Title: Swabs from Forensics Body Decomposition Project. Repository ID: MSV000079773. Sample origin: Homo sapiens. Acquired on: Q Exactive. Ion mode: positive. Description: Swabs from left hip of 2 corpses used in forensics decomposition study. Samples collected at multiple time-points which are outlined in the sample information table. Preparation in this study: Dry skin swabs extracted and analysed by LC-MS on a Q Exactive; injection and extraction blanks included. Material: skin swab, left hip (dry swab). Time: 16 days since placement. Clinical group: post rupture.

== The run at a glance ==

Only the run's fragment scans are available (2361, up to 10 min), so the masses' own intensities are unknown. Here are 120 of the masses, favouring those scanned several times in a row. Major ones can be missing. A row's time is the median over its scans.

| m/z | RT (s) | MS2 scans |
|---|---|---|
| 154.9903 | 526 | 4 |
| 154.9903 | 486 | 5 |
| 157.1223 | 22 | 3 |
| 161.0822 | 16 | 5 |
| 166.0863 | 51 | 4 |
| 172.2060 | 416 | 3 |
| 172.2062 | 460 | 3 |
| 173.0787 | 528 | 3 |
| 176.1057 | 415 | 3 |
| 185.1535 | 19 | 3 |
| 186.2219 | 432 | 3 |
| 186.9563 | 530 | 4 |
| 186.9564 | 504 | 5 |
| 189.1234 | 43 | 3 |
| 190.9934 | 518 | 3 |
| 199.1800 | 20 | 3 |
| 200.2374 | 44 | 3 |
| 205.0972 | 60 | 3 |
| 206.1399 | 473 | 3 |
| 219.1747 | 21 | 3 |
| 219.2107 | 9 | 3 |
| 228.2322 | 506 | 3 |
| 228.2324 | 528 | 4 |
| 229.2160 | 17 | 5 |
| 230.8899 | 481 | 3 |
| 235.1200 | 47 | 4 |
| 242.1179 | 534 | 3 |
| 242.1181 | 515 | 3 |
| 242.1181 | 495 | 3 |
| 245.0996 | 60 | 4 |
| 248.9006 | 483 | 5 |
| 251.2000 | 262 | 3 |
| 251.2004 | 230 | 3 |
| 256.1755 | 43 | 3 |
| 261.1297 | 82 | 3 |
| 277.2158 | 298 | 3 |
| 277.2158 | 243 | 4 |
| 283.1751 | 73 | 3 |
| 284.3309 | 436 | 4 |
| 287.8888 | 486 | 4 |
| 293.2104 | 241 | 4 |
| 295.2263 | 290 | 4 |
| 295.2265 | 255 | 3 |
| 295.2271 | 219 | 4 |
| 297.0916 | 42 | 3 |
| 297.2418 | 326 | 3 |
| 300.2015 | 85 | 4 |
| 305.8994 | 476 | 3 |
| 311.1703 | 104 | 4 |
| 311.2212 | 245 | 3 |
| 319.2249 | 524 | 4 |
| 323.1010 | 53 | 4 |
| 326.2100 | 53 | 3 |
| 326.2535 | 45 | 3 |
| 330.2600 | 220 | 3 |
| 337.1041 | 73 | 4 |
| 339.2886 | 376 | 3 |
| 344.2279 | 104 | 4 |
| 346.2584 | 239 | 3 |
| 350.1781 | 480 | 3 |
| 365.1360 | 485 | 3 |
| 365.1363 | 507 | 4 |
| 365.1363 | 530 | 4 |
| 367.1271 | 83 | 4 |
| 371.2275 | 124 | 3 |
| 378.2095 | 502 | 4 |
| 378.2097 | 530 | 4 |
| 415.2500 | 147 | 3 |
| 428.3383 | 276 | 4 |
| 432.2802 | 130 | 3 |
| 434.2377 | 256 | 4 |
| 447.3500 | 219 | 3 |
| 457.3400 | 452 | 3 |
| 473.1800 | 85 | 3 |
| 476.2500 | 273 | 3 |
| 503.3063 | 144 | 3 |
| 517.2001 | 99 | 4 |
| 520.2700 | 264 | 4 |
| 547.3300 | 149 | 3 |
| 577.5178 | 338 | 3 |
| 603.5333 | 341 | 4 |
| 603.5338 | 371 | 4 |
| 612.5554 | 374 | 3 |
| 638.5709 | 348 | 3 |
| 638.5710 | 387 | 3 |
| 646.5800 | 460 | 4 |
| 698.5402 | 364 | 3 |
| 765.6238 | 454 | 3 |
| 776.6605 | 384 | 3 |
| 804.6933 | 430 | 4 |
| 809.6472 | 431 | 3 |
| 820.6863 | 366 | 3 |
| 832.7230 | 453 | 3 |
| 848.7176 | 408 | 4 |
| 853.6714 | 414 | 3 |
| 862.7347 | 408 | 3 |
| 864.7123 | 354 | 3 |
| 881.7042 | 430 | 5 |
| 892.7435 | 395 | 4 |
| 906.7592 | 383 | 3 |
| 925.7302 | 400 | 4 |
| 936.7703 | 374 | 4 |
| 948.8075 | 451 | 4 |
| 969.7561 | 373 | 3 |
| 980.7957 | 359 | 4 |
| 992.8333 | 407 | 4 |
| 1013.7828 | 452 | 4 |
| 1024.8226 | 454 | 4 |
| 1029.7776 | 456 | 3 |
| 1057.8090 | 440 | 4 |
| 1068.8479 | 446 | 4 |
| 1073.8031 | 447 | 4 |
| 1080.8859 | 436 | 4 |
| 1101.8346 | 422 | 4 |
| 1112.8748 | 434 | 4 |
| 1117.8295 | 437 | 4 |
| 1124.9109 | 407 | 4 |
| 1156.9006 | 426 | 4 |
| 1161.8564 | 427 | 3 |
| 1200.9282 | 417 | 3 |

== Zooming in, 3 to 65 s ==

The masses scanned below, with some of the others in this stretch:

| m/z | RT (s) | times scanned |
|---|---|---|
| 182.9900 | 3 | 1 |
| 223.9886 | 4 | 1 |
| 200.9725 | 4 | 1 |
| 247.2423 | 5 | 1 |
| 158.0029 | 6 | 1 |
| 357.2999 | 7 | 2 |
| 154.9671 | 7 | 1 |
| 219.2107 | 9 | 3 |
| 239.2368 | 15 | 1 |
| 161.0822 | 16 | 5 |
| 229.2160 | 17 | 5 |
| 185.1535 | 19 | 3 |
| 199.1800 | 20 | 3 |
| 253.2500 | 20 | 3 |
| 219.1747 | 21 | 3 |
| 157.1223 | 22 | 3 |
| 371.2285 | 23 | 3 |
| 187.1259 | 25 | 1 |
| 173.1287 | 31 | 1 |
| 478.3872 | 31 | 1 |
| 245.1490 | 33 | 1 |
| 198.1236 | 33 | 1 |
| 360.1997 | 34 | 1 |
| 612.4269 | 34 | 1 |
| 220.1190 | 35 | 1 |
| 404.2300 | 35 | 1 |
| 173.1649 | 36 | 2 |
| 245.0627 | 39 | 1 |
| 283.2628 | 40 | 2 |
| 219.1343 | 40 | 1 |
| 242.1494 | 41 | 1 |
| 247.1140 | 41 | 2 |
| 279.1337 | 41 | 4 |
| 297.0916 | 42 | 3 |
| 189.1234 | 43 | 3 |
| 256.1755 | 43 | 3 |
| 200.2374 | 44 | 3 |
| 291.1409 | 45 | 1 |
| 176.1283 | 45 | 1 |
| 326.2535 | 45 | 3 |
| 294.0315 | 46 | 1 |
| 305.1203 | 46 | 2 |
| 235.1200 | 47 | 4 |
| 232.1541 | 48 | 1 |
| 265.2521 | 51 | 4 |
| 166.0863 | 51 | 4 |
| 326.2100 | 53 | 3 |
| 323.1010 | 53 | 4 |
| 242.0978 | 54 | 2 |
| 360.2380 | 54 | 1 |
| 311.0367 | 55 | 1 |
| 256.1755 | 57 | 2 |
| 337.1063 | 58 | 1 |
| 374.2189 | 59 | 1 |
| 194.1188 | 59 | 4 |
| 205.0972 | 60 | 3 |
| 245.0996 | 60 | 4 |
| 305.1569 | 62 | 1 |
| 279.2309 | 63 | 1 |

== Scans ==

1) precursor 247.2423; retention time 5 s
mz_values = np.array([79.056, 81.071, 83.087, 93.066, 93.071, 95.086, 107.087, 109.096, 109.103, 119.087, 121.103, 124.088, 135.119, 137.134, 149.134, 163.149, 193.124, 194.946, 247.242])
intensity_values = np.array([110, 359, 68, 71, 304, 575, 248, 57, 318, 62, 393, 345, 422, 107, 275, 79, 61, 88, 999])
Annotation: Best ion formula, uncertain: C18H31+. This ion alone may not settle the call.

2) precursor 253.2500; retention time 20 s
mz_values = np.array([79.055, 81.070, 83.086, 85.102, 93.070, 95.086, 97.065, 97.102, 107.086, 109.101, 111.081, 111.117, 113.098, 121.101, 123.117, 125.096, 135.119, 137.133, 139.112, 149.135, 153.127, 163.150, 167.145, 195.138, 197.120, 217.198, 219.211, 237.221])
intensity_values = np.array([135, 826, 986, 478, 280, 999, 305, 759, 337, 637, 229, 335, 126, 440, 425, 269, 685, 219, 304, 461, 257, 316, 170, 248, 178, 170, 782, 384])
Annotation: Not annotated.

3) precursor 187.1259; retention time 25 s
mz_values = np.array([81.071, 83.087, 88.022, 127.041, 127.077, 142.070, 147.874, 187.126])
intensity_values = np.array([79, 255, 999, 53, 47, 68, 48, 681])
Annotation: [M+H]+ of C9H18N2S, probably 3-cyclohexyl-1,1-dimethylthiourea, CN(C)C(=S)NC1CCCCC1. Confidence 0.74.
Chance of each structure for C9H18N2S [M+H]+: 0.74 3-cyclohexyl-1,1-dimethylthiourea, CN(C)C(=S)NC1CCCCC1; 0.26 other
Assigned peaks: 81.071 C6H9+; 88.022 C3H6NS+ (loss of C6H13N); 187.126 C9H19N2S+ (precursor)

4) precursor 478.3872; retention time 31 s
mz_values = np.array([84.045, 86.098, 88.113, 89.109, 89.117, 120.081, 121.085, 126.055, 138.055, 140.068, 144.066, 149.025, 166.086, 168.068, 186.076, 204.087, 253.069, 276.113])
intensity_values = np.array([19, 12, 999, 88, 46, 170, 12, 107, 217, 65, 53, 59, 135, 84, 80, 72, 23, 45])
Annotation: Best ion formula, uncertain: C29H52NO4+. Confidence 0.63.
Assigned peaks: 88.113 C5H14N+; 120.081 C8H10N+; 126.055 C6H8NO2+; 138.055 C7H8NO2+; 144.066 C6H10NO3+; 166.086 C9H12NO2+; 186.076 C8H12NO4+

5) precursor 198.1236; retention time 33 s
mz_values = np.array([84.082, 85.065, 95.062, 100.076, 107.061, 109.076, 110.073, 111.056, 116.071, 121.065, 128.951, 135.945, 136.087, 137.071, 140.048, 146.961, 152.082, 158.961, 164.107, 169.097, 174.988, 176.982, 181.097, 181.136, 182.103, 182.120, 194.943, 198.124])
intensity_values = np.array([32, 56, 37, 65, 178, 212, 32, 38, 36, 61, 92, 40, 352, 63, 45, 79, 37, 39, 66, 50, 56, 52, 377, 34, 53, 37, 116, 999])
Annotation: Best ion formula, uncertain: C9H16N3O2+. This spectrum alone may not be enough to confirm it. Confidence 0.68.
Assigned peaks: 85.065 C5H9O+; 100.076 C5H10NO+ (loss of C4H6N2O); 107.061 C6H7N2+ (loss of C3H9NO2); 109.076 C6H9N2+ (loss of C3H7NO2); 111.056 C5H7N2O+ (loss of C4H9NO); 116.071 C5H10NO2+ (loss of C4H6N2); 121.065 C8H9O+ (loss of CH7N3O); 136.087 C7H10N3+ (loss of C2H6O2); 137.071 C7H9N2O+ (loss of C2H7NO); 152.082 C7H10N3O+ (loss of C2H6O); 169.097 C8H13N2O2+ (loss of CH3N); 181.097 C9H13N2O2+ (loss of NH3); 198.124 C9H16N3O2+ (precursor)

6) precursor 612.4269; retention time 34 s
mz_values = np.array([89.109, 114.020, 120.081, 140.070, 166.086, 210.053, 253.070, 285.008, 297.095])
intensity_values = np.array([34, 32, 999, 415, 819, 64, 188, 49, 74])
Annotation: Best ion formula, uncertain: C37H58NO6+. Confidence 0.64.
Assigned peaks: 120.081 C8H10N+; 140.070 C7H10NO2+; 166.086 C9H12NO2+; 253.070 C12H13O6+

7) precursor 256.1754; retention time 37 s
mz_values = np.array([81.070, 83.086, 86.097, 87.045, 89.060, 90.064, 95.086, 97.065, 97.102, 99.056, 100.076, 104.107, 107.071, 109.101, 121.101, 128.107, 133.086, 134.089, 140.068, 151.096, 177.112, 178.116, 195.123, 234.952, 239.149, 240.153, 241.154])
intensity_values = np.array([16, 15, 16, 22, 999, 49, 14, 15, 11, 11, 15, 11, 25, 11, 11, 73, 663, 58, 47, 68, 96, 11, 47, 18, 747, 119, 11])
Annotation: [M+NH4]+ of C10H22O6, probably pentaethylene glycol, OCCOCCOCCOCCOCCO. Confidence 0.90. Class: Organooxygen compounds.
Chance of each structure for C10H22O6 [M+NH4]+: 0.90 pentaethylene glycol, OCCOCCOCCOCCOCCO; 0.10 other
Assigned peaks: 89.060 C4H9O2+; 151.096 C6H15O4+; 177.112 C8H17O4+; 195.123 C8H19O5+ (loss of C2H7NO); 239.149 C10H23O6+ (loss of NH3)

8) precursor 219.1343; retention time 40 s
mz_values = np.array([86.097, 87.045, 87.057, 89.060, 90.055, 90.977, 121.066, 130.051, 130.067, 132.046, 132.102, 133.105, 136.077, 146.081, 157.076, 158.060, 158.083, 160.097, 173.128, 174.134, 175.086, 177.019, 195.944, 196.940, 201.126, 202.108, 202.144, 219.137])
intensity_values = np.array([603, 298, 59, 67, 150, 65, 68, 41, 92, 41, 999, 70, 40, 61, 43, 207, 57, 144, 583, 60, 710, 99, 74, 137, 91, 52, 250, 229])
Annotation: Tentatively Serylleucine, CC(C)CC(NC(=O)C(N)CO)C(=O)O or a related isomer (C9H18N2O4, [M+H]+). Confidence 0.55. Class: Carboxylic acids and derivatives.
Assigned peaks: 86.097 C5H12N+; 87.045 C4H7O2+; 89.060 C4H9O2+; 90.055 C3H8NO2+; 132.102 C6H14NO2+ (loss of C3H5NO2); 146.081 C6H12NO3+ (loss of C3H7NO); 160.097 C7H14NO3+ (loss of C2H5NO); 173.128 C8H17N2O2+ (loss of CH2O2); 202.108 C9H16NO4+ (loss of NH3)

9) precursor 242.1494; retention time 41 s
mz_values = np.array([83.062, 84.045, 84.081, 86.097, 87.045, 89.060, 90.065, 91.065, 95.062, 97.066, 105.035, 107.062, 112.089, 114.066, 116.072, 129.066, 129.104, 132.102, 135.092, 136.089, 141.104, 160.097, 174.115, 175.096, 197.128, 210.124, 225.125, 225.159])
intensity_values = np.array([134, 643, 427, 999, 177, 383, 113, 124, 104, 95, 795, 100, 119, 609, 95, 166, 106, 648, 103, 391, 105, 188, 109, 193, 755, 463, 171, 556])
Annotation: Precursor loses CH4O to 210.124, CH3NO to 197.128. Fragments with one fitting formula: 135.092 C8H11N2+, 129.066 C5H9N2O2+, 89.060 C4H9O2+, 87.045 C4H7O2+, 86.097 C5H12N+, 84.081 C5H10N+, 84.045 C4H6NO+.

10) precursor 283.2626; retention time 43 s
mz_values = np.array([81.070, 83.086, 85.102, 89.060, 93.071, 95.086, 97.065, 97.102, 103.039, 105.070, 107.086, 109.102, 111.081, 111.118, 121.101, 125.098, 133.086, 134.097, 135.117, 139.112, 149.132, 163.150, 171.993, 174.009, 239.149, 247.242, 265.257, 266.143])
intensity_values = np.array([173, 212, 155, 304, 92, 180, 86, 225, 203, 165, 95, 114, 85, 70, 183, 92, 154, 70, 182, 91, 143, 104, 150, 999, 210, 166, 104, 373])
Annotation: Likely formula C18H34O2 ([M+H]+, ion C18H35O2+). Much of the strong signal is not assigned to this ion.

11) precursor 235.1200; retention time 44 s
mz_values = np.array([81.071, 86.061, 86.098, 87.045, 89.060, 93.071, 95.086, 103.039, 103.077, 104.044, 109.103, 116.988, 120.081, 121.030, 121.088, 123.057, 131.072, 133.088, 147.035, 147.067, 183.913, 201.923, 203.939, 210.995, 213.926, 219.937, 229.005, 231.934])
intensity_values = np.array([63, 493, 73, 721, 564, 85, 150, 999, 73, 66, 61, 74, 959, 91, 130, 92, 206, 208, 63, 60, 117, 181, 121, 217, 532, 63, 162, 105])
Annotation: Fragments with one fitting formula: 120.081 C8H10N+, 95.086 C7H11+, 89.060 C4H9O2+, 87.045 C4H7O2+.

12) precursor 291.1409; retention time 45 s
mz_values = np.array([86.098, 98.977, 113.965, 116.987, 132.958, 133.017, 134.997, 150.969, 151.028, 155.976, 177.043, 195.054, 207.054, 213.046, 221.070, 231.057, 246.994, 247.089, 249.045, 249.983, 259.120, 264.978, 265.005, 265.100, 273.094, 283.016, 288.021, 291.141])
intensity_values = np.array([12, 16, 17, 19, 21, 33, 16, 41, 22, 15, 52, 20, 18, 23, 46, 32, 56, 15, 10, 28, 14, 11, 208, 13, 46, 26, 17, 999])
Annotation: Best ion formula, uncertain: C11H24NaO7+. This ion alone may not settle the call.

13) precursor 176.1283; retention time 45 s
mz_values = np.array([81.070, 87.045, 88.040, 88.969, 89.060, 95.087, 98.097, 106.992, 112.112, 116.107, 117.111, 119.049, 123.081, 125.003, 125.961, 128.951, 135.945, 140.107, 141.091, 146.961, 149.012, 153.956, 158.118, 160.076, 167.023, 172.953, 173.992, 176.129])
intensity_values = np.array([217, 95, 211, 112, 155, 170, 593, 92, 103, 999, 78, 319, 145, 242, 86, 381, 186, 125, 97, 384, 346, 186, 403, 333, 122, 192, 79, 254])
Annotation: Composition C8H18NO3+; not identified further.

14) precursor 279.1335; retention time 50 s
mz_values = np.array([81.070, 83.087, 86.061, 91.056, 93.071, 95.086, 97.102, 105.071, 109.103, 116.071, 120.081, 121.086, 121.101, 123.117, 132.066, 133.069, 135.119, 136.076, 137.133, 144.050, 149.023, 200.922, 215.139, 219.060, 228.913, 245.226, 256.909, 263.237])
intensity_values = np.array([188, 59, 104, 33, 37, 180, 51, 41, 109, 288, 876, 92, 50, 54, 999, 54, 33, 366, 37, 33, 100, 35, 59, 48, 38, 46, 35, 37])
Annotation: Tentatively tyrosyl-proline, NC(Cc1ccc(O)cc1)C(=O)N1CCCC1C(=O)O or a related isomer (C14H18N2O4, [M+H]+). Confidence 0.66. Class: Carboxylic acids and derivatives.
Chance of each structure for C14H18N2O4 [M+H]+: 0.30 tyrosyl-proline, NC(Cc1ccc(O)cc1)C(=O)N1CCCC1C(=O)O; 0.12 NC(Cc1ccccc1)C(=O)N1CC(O)CC1C(=O)O; 0.58 other
Assigned peaks: 81.070 C6H9+; 86.061 C4H8NO+; 95.086 C7H11+; 97.102 C7H13+; 116.071 C5H10NO2+; 120.081 C8H10N+; 121.101 C9H13+; 123.117 C9H15+; 132.066 C5H10NO3+; 136.076 C8H10NO+; 149.023 C8H5O3+

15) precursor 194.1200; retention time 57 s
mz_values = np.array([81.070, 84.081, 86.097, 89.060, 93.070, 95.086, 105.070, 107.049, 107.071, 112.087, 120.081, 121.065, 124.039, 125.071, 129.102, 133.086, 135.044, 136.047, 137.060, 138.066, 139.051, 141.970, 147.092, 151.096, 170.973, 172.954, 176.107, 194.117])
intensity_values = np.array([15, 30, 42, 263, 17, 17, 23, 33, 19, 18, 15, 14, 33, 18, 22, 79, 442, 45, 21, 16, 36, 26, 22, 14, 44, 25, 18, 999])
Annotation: Composition C11H16NO2+; not identified further. Confidence 0.92.
Assigned peaks: 84.081 C5H10N+; 86.097 C5H12N+; 105.070 C8H9+ (loss of C3H7NO2); 107.049 C7H7O+ (loss of C4H9NO); 124.039 C6H6NO2+ (loss of C5H10); 135.044 C8H7O2+ (loss of C3H9N); 137.060 C8H9O2+ (loss of C3H7N); 176.107 C11H14NO+ (loss of H2O); 194.117 C11H16NO2+ (precursor)

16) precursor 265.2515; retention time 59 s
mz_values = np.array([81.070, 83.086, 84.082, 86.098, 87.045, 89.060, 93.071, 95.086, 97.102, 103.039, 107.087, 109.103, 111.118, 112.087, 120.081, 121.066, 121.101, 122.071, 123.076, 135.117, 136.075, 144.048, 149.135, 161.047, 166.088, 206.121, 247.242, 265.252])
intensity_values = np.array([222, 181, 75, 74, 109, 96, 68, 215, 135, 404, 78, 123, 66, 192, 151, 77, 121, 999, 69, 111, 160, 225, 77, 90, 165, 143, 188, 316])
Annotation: Precursor loses H2O to 247.242. Fragments with one fitting formula: 135.117 C10H15+, 121.101 C9H13+, 97.102 C7H13+, 95.086 C7H11+, 83.086 C6H11+, 81.070 C6H9+.

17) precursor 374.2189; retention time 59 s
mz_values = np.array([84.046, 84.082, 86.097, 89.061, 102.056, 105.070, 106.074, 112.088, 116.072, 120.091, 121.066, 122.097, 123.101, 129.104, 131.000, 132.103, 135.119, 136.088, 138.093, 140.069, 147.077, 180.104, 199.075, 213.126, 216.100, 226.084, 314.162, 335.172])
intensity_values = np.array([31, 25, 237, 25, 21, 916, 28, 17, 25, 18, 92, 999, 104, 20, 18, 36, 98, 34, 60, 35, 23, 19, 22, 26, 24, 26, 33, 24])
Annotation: Fragments with one fitting formula: 122.097 C8H12N+, 105.070 C8H9+, 86.097 C5H12N+.

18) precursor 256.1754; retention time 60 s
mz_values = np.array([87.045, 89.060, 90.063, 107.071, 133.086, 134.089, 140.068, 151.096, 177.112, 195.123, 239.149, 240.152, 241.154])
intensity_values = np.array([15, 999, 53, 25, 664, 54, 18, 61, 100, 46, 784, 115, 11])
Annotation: C10H22O6, seen as [M+NH4]+; assigned to pentaethylene glycol, OCCOCCOCCOCCOCCO. Confidence 0.91. Class: Organooxygen compounds.
Chance of each structure for C10H22O6 [M+NH4]+: 0.91 pentaethylene glycol, OCCOCCOCCOCCOCCO; 0.09 other
Assigned peaks: 89.060 C4H9O2+; 151.096 C6H15O4+; 177.112 C8H17O4+; 195.123 C8H19O5+ (loss of C2H7NO); 239.149 C10H23O6+ (loss of NH3)

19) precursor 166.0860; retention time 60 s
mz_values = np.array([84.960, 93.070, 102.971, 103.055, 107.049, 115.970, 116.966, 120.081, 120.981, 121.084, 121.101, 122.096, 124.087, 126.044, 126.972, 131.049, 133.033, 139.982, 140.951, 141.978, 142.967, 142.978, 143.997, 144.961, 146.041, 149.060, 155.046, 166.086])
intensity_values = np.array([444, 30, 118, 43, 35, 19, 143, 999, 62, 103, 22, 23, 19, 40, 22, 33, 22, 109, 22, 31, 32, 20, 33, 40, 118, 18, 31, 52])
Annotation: [M+H]+ of C9H11NO2, probably Phenylalanine, NC(Cc1ccccc1)C(=O)O. Much of the strong signal is not assigned to this ion.

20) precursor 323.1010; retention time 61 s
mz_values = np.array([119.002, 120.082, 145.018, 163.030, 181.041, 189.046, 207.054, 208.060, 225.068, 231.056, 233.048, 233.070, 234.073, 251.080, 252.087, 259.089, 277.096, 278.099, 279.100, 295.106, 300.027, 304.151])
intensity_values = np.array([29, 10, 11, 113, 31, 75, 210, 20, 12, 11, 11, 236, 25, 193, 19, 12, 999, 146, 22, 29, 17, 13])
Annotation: Reads as metal adduct ion. Confidence 0.51.

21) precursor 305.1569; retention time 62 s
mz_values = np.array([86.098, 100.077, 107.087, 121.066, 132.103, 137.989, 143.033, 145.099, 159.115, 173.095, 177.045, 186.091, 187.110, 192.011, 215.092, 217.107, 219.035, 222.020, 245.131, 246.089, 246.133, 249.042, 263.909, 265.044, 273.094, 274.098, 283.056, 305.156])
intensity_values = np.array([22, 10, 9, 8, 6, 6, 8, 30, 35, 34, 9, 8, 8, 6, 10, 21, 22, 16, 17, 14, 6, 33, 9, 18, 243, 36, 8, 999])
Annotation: Best ion formula, uncertain: C12H26NaO7+. A better scan would help confirm this.

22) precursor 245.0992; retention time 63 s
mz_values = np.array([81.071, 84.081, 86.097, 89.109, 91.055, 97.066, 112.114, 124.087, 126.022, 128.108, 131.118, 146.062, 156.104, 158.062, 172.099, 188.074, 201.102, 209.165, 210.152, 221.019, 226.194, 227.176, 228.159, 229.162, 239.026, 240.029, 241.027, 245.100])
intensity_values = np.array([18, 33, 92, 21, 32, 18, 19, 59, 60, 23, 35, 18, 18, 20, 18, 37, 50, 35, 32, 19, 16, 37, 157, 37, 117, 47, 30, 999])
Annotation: Fragments with one fitting formula: 124.087 C6H10N3+, 91.055 C7H7+.

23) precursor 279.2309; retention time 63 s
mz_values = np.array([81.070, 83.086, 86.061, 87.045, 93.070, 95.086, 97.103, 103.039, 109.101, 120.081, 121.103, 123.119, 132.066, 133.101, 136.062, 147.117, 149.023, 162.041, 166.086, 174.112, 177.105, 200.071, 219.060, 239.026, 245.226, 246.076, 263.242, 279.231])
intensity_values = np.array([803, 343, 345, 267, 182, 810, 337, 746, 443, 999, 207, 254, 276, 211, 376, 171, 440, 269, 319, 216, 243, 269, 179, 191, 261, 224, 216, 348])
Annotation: Fragments with one fitting formula: 147.117 C11H15+, 109.101 C8H13+, 95.086 C7H11+, 93.070 C7H9+, 87.045 C4H7O2+, 83.086 C6H11+, 81.070 C6H9+.

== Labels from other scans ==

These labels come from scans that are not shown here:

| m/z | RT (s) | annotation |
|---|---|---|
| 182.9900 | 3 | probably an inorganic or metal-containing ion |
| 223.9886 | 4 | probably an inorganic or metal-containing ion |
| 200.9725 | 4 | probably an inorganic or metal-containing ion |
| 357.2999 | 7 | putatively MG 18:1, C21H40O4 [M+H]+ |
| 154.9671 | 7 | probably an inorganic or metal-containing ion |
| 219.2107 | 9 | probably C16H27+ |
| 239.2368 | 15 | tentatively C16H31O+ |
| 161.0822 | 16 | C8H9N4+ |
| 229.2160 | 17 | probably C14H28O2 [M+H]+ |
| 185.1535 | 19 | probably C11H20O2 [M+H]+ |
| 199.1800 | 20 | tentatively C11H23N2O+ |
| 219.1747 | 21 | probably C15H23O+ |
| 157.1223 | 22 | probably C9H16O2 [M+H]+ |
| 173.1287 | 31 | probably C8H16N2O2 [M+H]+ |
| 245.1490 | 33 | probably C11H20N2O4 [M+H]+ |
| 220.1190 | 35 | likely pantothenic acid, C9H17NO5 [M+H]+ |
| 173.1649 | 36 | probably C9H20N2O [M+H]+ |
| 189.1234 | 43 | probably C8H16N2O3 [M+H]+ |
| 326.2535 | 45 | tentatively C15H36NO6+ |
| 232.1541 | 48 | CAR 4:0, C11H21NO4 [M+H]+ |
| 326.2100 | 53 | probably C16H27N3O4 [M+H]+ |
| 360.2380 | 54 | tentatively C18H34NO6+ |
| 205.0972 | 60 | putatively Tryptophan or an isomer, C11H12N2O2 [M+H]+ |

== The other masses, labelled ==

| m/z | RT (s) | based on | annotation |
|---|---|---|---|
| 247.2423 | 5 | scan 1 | tentatively C18H31+ |
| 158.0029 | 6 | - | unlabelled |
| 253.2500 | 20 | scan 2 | unlabelled |
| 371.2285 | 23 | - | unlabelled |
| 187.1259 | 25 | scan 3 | likely 3-cyclohexyl-1,1-dimethylthiourea, C9H18N2S [M+H]+ |
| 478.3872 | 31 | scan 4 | tentatively C29H52NO4+ |
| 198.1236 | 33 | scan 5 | tentatively C9H16N3O2+ |
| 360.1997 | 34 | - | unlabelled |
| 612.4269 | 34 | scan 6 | tentatively C37H58NO6+ |
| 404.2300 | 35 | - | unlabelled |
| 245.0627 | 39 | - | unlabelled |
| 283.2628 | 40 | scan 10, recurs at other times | probably C18H34O2 [M+H]+ (the spectrum may be mixed) (perhaps background, or a peak's tail) |
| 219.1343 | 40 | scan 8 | tentatively Serylleucine or an isomer, C9H18N2O4 [M+H]+ |
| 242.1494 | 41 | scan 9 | unlabelled |
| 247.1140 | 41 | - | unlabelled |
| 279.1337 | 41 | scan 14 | tentatively tyrosyl-proline or an isomer, C14H18N2O4 [M+H]+ |
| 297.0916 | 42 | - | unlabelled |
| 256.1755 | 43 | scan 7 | likely pentaethylene glycol, C10H22O6 [M+NH4]+, usually a lab contaminant |
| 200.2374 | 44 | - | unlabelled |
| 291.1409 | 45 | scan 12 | tentatively C11H24NaO7+ |
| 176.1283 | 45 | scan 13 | probably C8H18NO3+ |
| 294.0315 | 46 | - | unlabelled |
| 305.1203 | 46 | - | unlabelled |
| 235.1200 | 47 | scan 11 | unlabelled |
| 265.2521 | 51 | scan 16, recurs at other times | unlabelled (perhaps background, or a peak's tail) |
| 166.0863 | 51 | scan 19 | likely Phenylalanine, C9H11NO2 [M+H]+ (the spectrum may be mixed) |
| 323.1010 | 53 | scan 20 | probably a metal adduct ion |
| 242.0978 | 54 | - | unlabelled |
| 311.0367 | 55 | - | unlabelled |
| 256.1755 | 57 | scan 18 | pentaethylene glycol, C10H22O6 [M+NH4]+, usually a lab contaminant |
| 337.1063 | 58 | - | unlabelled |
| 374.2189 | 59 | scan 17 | unlabelled |
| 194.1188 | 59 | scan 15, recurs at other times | C11H16NO2+ (perhaps background, or a peak's tail) |
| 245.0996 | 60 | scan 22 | unlabelled |
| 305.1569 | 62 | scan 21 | tentatively C12H26NaO7+ |
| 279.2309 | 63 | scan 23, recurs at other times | unlabelled (perhaps background, or a peak's tail) |